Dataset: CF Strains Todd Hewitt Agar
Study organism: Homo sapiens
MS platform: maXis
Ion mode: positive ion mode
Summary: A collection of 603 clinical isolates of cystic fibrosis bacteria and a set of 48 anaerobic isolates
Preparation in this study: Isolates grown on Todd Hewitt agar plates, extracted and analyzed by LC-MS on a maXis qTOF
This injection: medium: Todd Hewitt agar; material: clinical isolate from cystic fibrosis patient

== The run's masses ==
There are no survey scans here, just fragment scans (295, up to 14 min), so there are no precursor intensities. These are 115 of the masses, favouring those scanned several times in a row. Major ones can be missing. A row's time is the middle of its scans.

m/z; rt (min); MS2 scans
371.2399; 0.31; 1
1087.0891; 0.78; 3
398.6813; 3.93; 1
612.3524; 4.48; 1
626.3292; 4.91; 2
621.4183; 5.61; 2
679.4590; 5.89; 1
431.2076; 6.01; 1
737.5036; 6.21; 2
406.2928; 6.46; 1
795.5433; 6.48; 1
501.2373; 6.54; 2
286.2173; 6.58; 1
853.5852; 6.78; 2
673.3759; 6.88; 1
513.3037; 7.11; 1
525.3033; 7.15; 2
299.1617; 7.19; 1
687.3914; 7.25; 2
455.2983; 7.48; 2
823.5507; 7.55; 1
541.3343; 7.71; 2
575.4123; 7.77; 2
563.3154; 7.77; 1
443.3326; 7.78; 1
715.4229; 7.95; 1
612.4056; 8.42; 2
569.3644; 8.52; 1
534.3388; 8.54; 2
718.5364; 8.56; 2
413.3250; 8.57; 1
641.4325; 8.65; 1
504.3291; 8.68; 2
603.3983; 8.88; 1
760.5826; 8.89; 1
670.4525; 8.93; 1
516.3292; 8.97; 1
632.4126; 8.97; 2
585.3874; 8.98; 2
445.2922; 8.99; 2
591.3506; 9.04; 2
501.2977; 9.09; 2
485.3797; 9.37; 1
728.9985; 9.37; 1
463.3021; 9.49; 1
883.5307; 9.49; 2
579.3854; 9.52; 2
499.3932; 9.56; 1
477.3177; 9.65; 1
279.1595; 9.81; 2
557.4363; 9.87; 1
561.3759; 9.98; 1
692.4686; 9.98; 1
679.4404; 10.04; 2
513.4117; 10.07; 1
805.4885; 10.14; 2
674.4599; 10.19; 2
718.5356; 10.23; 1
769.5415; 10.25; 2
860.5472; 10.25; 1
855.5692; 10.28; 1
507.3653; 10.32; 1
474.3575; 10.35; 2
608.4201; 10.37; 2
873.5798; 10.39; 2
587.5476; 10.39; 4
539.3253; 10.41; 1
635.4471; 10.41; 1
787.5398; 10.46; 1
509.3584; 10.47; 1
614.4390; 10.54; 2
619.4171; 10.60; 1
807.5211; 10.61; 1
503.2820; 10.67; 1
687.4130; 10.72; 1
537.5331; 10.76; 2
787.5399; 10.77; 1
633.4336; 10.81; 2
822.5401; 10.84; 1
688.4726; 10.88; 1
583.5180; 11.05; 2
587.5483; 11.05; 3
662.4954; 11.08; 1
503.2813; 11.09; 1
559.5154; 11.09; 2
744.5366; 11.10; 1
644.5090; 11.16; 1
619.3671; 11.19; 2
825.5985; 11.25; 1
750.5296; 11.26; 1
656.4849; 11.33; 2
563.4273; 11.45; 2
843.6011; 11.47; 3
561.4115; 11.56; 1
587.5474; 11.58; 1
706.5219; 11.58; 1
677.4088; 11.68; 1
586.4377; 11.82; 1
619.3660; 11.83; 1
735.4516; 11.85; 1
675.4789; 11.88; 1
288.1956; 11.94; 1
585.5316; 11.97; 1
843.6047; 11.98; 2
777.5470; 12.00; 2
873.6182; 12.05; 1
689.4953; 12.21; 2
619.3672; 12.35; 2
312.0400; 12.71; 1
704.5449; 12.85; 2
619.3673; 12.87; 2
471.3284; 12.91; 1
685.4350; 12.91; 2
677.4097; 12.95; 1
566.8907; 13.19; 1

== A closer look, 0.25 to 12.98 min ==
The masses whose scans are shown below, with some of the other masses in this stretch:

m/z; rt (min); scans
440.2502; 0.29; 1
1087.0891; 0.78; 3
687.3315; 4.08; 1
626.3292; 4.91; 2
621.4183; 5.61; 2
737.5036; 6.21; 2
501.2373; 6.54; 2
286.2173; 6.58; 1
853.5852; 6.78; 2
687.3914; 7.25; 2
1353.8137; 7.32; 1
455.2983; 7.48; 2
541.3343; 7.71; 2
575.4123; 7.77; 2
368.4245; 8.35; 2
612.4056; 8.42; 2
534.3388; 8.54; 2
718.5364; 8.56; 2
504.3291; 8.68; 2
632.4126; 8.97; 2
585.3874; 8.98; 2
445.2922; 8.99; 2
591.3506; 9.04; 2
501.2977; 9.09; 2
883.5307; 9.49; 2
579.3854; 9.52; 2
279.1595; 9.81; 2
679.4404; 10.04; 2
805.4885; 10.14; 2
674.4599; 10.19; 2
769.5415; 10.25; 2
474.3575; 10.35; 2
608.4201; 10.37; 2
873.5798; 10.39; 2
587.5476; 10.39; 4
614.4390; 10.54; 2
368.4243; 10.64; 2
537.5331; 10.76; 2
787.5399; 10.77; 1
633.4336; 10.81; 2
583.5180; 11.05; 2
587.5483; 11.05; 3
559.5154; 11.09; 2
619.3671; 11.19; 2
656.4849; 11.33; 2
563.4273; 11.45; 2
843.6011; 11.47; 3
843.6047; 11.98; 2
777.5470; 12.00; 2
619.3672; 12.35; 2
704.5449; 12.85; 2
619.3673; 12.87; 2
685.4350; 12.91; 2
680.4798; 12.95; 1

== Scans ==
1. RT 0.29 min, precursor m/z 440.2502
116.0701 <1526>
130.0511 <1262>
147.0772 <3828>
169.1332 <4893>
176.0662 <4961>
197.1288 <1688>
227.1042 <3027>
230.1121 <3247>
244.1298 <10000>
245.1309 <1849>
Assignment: Low-mass fragments fit 116.0701 C5H10NO2+. No formula scored well. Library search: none.

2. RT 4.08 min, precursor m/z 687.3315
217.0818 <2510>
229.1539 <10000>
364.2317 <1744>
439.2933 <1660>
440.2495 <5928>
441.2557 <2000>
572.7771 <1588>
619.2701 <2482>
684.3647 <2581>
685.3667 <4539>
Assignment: Mass differences fit C5H8 to 619.2701. No formula scored well. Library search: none.

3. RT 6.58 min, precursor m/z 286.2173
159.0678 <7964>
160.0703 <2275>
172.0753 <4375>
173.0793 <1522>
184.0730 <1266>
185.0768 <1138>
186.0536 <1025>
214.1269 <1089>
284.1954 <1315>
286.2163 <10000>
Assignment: Tentatively 2-Decyl-1H-quinolin-4-one, CCCCCCCCCCc1cc(=O)c2ccccc2[nH]1 or a related isomer (C19H27NO, [M+H]+). A better scan would help confirm this.
Peak assignments: 172.0753: C11H10NO+; 286.2163: C19H28NO+ precursor

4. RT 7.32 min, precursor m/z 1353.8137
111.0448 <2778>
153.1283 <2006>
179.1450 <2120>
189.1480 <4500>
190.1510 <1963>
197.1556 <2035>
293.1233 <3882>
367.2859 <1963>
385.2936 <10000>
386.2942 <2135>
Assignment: Tentative composition C68H121O26+.
Peak assignments: 111.0448: C6H7O2+; 189.1480: C10H21O3+; 293.1233: C12H21O8+; 367.2859: C22H39O4+; 385.2936: C22H41O5+

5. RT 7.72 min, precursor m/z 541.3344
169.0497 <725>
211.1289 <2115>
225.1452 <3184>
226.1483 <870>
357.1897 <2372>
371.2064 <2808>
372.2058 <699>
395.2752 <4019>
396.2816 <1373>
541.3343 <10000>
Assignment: Tentative composition C27H50NaO9+.
Candidates for C27H50O9 [M+Na]+, with the chance of each: CCCCCCCC(COC1OC(C)C(O)C(O)C1O)CC(=O)OC(CCCCCCC)CC(=O)O: 0.09; CCCCCCCCC(CC(=O)OC(CCCCCCC)CC(=O)O)OC1OC(C)C(O)C(O)C1O: 0.05; CCCCCCCC(CC(=O)OC(CCCCCCC)CC(=O)O)OCC1OC(C)C(O)C(O)C1O: 0.04; none of these: 0.82
Peak assignments: 169.0497: C8H9O4+; 211.1289: C10H20NaO3+; 225.1452: C11H22NaO3+; 371.2064: C19H31O7+; 395.2752: C21H40NaO5+; 541.3343: C27H50NaO9+ precursor

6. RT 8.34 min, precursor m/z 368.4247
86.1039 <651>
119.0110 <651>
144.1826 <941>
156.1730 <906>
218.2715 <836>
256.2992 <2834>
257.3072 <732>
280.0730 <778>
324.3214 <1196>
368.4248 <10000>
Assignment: C25H54N+; most likely C25H54N as [M]+. No structure assigned.

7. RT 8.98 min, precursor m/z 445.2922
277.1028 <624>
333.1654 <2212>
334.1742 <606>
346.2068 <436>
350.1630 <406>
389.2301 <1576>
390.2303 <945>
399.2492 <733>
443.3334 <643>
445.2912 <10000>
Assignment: Mass differences fit C2H6O to 399.2492, C4H8 to 389.2301. No formula scored well. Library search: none.

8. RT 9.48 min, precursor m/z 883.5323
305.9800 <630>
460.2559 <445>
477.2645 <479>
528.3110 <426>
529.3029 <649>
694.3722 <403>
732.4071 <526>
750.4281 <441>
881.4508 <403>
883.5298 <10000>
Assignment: Tentative composition C45H81NaO13P+. This ion alone may not settle the call.

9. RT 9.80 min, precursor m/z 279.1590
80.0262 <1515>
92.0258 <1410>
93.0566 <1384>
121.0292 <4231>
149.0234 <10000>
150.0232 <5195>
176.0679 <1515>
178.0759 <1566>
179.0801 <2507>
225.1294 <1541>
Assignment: C16H23O4+; most likely C16H22O4 as [M+H]+. No structure assigned.
Candidates for C16H22O4 [M+H]+, with the chance of each: Dibutyl phthalate, CCCCOC(=O)c1ccccc1C(=O)OCCCC: 0.29; Diisobutyl phthalate, CC(C)COC(=O)c1ccccc1C(=O)OCC(C)C: 0.05; none of these: 0.66
Peak assignments: 121.0292: C7H5O2+; 149.0234: C8H5O3+

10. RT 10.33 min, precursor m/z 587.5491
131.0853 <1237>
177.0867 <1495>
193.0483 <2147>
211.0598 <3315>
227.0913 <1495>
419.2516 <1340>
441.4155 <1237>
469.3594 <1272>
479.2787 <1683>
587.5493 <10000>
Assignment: Tentative composition C36H72N2NaO2+. This ion alone may not settle the call.

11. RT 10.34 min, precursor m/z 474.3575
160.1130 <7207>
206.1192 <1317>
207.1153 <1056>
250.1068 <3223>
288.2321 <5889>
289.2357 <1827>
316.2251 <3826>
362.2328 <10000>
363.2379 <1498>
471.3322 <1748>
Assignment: Tentative composition C29H48NO4+.
Peak assignments: 207.1153: C16H15+; 250.1068: C13H16NO4+; 288.2321: C19H30NO+; 316.2251: C20H30NO2+; 362.2328: C21H32NO4+

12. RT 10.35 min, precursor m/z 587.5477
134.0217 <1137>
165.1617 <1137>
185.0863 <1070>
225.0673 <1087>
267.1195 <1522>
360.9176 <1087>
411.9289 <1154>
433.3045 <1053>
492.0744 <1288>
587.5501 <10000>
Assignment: Tentative composition C36H72N2NaO2+. This ion alone may not settle the call.

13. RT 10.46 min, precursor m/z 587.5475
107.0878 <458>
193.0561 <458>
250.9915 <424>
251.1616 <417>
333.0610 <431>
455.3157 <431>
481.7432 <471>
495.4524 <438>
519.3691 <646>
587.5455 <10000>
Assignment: Tentative composition C36H72N2NaO2+. This ion alone may not settle the call.

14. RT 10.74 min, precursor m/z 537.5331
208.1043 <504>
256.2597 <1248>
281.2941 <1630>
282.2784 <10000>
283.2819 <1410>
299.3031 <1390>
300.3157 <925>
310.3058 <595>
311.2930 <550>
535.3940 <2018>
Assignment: C34H69N2O2+; most likely C34H68N2O2 as [M+H]+. No structure assigned. A better scan would help confirm this.
Candidates for C34H68N2O2 [M+H]+, with the chance of each: N-[2-(hexadecanoylamino)ethyl]hexadecanamide, CCCCCCCCCCCCCCCC(=O)NCCNC(=O)CCCCCCCCCCCCCCC: 0.21; 2-hexyl-N-[2-(2-hexyldecanoylamino)ethyl]decanamide, CCCCCCCCC(CCCCCC)C(=O)NCCNC(=O)C(CCCCCC)CCCCCCCC: 0.03; none of these: 0.76
Peak assignments: 281.2941: C18H37N2+; 282.2784: C18H36NO+; 299.3031: C18H39N2O+; 311.2930: C20H39O2+

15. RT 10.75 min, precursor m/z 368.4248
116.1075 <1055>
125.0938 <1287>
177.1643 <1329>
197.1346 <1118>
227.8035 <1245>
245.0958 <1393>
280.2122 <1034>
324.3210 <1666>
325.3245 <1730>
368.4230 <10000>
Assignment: Composition C25H54N+; not identified further. A better scan would help confirm this.

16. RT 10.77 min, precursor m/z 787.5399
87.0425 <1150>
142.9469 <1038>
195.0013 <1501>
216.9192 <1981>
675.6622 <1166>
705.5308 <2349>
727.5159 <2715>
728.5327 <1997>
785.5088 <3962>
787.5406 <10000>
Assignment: Mass differences fit C2H4O2 to 727.5159. Low-mass fragments fit 87.0425 C4H7O2+. No formula scored well. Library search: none.

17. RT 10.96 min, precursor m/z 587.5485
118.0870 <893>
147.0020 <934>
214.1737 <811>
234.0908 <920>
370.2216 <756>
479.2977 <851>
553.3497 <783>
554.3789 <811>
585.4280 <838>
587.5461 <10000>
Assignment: Tentative composition C36H72N2NaO2+. This ion alone may not settle the call.

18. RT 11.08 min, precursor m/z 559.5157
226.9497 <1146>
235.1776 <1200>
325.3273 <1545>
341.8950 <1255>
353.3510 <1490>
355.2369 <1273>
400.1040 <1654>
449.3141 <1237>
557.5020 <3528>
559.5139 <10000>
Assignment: Tentative composition C34H68N2NaO2+. This ion alone may not settle the call.

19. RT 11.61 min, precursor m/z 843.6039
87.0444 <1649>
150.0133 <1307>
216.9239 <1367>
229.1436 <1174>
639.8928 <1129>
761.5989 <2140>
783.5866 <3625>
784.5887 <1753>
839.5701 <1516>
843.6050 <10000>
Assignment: Low-mass fragments fit 87.0444 C4H7O2+. No formula scored well. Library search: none.

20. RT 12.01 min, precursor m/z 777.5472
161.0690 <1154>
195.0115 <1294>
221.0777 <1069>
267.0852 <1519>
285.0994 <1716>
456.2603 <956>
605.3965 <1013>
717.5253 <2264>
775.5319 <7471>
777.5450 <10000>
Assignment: Tentative composition C40H77N2O12+.
Peak assignments: 195.0115: C5H7O8+; 221.0777: C7H13N2O6+; 267.0852: C13H15O6+; 285.0994: C19H13N2O+; 605.3965: C30H57N2O10+; 717.5253: C38H73N2O10+ (C2H4O2 lost); 777.5450: C40H77N2O12+ precursor

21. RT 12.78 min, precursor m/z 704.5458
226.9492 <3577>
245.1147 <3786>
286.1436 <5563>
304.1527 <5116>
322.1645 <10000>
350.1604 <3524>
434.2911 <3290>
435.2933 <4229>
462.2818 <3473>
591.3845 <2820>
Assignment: Candidate ion formulas, none certain: C42H74NO7+ 0.45. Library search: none.

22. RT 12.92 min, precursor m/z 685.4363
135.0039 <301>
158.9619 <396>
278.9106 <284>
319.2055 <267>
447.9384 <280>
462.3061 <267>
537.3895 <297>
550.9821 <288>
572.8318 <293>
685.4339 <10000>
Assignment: Composition C42H63NaO4P+; not identified further. This ion alone may not settle the call.

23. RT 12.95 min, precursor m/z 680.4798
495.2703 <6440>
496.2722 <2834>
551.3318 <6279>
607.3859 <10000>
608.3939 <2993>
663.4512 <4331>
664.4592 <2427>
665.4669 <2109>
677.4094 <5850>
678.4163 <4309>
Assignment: Likely Tris(2,4-di-tert-butylphenyl)phosphate, CC(C)(C)c1ccc(OP(=O)(Oc2ccc(C(C)(C)C)cc2C(C)(C)C)Oc2ccc(C(C)(C)C)cc2C(C)(C)C)c(C(C)(C)C)c1 (C42H63O4P, [M+NH4]+).

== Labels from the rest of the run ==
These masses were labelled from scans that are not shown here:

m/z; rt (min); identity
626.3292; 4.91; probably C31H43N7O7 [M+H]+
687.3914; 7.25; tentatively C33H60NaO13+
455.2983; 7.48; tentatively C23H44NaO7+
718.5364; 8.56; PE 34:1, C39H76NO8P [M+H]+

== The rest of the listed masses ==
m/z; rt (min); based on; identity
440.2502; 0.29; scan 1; unknown
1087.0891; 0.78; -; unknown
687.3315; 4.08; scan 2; unknown
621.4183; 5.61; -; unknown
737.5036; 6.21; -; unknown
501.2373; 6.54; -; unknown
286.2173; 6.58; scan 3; tentatively 2-Decyl-1H-quinolin-4-one or an isomer, C19H27NO [M+H]+
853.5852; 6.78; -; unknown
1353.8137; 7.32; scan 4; tentatively C68H121O26+
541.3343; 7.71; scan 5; tentatively C27H50NaO9+
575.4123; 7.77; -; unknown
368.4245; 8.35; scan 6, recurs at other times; probably C25H54N [M]+ (perhaps background, or a peak's tail)
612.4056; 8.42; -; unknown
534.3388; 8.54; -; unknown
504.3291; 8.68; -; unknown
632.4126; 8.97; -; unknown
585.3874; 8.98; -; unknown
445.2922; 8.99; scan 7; unknown
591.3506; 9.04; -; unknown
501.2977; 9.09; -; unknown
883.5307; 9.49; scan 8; tentatively C45H81NaO13P+
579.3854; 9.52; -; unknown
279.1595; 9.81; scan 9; probably C16H22O4 [M+H]+
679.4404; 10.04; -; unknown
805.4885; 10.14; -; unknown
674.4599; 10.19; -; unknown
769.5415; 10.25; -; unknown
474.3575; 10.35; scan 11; tentatively C29H48NO4+
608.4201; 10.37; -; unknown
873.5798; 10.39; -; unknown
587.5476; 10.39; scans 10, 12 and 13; tentatively C36H72N2NaO2+
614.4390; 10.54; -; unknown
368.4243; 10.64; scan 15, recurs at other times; probably C25H54N+ (perhaps background, or a peak's tail)
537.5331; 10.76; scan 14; probably C34H68N2O2 [M+H]+
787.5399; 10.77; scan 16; unknown
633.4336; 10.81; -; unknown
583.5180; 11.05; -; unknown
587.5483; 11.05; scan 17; tentatively C36H72N2NaO2+
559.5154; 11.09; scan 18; tentatively C34H68N2NaO2+
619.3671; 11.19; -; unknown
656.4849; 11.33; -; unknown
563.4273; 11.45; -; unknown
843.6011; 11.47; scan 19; unknown
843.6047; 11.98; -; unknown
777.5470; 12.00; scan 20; tentatively C40H77N2O12+
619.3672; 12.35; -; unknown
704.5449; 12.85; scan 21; unknown
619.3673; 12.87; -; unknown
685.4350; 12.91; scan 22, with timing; probably [M+Na]+ of the molecule that gives 680.4798 (likely Tris(2,4-di-tert-butylphenyl)phosphate), usually a lab contaminant
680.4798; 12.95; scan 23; likely Tris(2,4-di-tert-butylphenyl)phosphate, C42H63O4P [M+NH4]+, usually a lab contaminant

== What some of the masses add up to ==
- At 12.95 min, 2 masses probably come from one molecule, likely Tris(2,4-di-tert-butylphenyl)phosphate (C42H63O4P), usually a lab contaminant: 680.4798 [M+NH4]+ and 685.4350 [M+Na]+.